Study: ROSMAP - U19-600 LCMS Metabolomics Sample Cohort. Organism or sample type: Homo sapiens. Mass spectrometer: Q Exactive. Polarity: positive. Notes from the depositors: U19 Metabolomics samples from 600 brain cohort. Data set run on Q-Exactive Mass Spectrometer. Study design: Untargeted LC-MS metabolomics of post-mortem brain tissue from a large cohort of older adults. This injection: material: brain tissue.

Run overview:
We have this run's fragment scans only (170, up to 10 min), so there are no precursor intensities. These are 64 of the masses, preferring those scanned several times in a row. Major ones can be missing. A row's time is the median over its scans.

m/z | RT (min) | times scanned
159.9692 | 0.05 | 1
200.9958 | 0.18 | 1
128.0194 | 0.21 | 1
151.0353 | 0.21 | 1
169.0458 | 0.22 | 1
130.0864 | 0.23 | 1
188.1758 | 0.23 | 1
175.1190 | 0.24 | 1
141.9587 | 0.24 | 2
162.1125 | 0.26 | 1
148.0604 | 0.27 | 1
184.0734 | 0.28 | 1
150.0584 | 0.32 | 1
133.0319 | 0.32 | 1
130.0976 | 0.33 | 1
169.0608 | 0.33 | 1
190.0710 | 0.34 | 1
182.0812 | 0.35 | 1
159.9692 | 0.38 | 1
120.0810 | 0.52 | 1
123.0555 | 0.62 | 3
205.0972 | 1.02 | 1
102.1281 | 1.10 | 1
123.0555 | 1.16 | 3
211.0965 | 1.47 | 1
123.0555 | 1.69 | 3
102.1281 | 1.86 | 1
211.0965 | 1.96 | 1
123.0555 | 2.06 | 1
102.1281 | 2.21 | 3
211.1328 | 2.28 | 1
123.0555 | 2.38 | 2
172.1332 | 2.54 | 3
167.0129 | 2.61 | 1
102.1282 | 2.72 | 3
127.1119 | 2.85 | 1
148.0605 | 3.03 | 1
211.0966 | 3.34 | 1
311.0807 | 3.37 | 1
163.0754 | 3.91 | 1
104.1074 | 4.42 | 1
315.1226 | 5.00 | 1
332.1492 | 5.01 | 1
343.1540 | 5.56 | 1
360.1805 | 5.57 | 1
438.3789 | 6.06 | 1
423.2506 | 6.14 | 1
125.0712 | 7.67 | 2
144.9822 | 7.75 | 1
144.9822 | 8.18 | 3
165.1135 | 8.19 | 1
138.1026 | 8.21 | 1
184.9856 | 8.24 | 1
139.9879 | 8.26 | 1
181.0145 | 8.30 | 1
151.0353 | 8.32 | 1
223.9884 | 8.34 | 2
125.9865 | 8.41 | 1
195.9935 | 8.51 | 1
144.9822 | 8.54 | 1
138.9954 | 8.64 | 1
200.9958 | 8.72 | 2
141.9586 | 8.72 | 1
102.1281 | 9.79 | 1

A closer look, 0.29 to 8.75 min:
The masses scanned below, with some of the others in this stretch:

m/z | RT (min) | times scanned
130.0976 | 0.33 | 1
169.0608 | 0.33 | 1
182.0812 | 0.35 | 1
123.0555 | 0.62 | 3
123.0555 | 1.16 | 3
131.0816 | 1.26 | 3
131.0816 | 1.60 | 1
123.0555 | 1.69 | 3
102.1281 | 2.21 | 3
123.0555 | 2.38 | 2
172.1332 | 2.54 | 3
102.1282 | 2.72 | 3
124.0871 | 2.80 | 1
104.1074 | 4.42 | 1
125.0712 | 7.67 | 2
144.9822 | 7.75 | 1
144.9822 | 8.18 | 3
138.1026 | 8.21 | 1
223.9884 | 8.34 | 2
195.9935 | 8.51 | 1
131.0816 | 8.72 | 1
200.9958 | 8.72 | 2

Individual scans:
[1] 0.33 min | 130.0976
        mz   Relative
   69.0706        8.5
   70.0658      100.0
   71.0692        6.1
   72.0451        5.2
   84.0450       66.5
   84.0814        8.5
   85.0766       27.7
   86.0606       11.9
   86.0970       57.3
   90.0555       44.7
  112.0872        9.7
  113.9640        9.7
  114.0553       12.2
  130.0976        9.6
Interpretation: C5H12N3O+; most likely C5H11N3O as [M+H]+. No structure assigned. Confidence 0.92.
Fragment ions:
  130.0976: C5H12N3O+ precursor
  112.0872: C5H10N3+ (H2O lost)
  86.0606: C4H8NO+ (CH4N2 lost)
  85.0766: C4H9N2+ (CH3NO lost)
  84.0450: C4H6NO+ (CH6N2 lost)
  72.0451: C3H6NO+ (C2H6N2 lost)
  70.0658: C4H8N+ (CH4N2O lost)

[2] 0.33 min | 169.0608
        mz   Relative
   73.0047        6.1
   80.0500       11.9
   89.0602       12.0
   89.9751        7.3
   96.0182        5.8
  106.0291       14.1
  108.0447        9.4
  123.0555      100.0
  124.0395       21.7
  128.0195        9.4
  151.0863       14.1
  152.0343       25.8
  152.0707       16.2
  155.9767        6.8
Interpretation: C7H9N2O3+; most likely C7H8N2O3 as [M+H]+. No structure assigned. Confidence 0.92.
Fragment ions:
  152.0343: C7H6NO3+ (NH3 lost)
  124.0395: C6H6NO2+ (CH3NO lost)
  123.0555: C6H7N2O+ (CH2O2 lost)
  108.0447: C6H6NO+ (CH3NO2 lost)
  106.0291: C6H4NO+ (CH5NO2 lost)
  80.0500: C5H6N+ (C2H3NO3 lost)

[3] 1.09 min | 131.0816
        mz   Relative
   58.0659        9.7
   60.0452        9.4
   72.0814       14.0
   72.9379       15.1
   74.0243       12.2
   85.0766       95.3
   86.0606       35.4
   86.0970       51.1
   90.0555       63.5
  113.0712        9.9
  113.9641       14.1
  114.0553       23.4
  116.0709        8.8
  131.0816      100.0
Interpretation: The ion is C5H11N2O2+. Confidence 1.00. Class: Carboxylic acids and derivatives.
Fragment ions:
  131.0816: C5H11N2O2+ precursor
  114.0553: C5H8NO2+ (NH3 lost)
  113.0712: C5H9N2O+ (H2O lost)
  90.0555: C3H8NO2+ (C2H3N lost)
  86.0606: C4H8NO+ (CH3NO lost)
  85.0766: C4H9N2+ (CH2O2 lost)
  74.0243: C2H4NO2+ (C3H7N lost)
  72.0814: C4H10N+ (CHNO2 lost)
  60.0452: C2H6NO+ (C3H5NO lost)
  58.0659: C3H8N+ (C2H3NO2 lost)

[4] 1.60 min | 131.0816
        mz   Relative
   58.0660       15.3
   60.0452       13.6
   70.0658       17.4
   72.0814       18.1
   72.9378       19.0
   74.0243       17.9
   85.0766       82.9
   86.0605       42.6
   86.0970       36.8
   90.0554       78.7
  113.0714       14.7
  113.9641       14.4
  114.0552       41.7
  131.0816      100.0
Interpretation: The ion is C5H11N2O2+. Confidence 1.00. Class: Carboxylic acids and derivatives.
Fragment ions:
  131.0816: C5H11N2O2+ precursor
  114.0552: C5H8NO2+ (NH3 lost)
  113.0714: C5H9N2O+ (H2O lost)
  90.0554: C3H8NO2+ (C2H3N lost)
  86.0605: C4H8NO+ (CH3NO lost)
  85.0766: C4H9N2+ (CH2O2 lost)
  74.0243: C2H4NO2+ (C3H7N lost)
  72.0814: C4H10N+ (CHNO2 lost)
  70.0658: C4H8N+ (CH3NO2 lost)
  60.0452: C2H6NO+ (C3H5NO lost)
  58.0660: C3H8N+ (C2H3NO2 lost)

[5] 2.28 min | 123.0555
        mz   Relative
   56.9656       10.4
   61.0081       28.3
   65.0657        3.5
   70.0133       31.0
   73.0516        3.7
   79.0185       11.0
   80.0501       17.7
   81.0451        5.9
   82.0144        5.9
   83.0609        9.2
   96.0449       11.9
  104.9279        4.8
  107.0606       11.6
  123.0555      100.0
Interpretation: Best ion formula, uncertain: C6H7N2O+. This scan alone may not settle the call. Confidence 0.85.
Fragment ions:
  123.0555: C6H7N2O+ precursor
  96.0449: C5H6NO+ (HCN lost)
  81.0451: C4H5N2+ (C2H2O lost)
  80.0501: C5H6N+ (HNCO lost)
  79.0185: C5H3O+ (CH4N2 lost)

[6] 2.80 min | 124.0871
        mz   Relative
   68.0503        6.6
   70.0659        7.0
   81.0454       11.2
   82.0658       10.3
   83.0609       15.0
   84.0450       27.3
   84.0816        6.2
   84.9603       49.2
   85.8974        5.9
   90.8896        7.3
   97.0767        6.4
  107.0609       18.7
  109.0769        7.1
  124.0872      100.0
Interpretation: The ion is C6H10N3+.

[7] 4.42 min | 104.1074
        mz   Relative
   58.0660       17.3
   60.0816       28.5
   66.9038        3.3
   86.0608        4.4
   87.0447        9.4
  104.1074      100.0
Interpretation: Likely Choline, C[N+](C)(C)CCO (C5H14NO, [M]+). Confidence 0.90.
Fragment ions:
  104.1074: C5H14NO+ precursor
  60.0816: C3H10N+ protonated trimethylamine
  58.0660: C3H8N+ dimethyliminium
Structure candidates for C5H14NO [M]+, most likely first:
  0.90 Choline, C[N+](C)(C)CCO
  0.10 not listed

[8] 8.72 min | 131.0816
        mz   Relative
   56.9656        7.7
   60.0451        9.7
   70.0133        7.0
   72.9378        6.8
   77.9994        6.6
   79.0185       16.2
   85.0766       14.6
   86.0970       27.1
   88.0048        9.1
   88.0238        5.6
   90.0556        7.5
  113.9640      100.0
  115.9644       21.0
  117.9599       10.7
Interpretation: The ion is C5H11N2O2+. This scan alone may not settle the call. Some main peaks are unassigned, so the spectrum may be mixed.

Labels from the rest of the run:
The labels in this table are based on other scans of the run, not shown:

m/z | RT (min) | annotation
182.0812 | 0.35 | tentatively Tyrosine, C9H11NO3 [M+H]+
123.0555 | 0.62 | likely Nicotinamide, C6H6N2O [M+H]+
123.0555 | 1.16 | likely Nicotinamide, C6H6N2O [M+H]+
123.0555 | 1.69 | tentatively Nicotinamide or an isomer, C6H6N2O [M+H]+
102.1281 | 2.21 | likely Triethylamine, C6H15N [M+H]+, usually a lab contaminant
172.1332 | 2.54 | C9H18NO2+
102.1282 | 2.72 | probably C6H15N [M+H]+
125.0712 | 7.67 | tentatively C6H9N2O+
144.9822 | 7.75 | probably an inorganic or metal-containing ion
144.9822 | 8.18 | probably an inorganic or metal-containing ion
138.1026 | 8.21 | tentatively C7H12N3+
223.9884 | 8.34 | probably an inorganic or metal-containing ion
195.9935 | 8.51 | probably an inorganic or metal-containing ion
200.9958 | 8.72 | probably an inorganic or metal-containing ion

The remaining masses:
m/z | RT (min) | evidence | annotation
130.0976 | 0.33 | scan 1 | probably C5H11N3O [M+H]+
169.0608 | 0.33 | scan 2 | probably C7H8N2O3 [M+H]+
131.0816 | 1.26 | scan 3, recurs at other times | C5H11N2O2+ (perhaps background, or a peak's tail)
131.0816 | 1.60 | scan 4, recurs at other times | C5H11N2O2+ (perhaps background, or a peak's tail)
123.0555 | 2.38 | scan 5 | tentatively C6H7N2O+
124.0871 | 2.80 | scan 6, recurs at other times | probably C6H10N3+ (perhaps background, or a peak's tail)
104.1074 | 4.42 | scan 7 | likely Choline, C5H14NO [M]+
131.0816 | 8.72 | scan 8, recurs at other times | probably C5H11N2O2+ (the spectrum may be mixed) (perhaps background, or a peak's tail)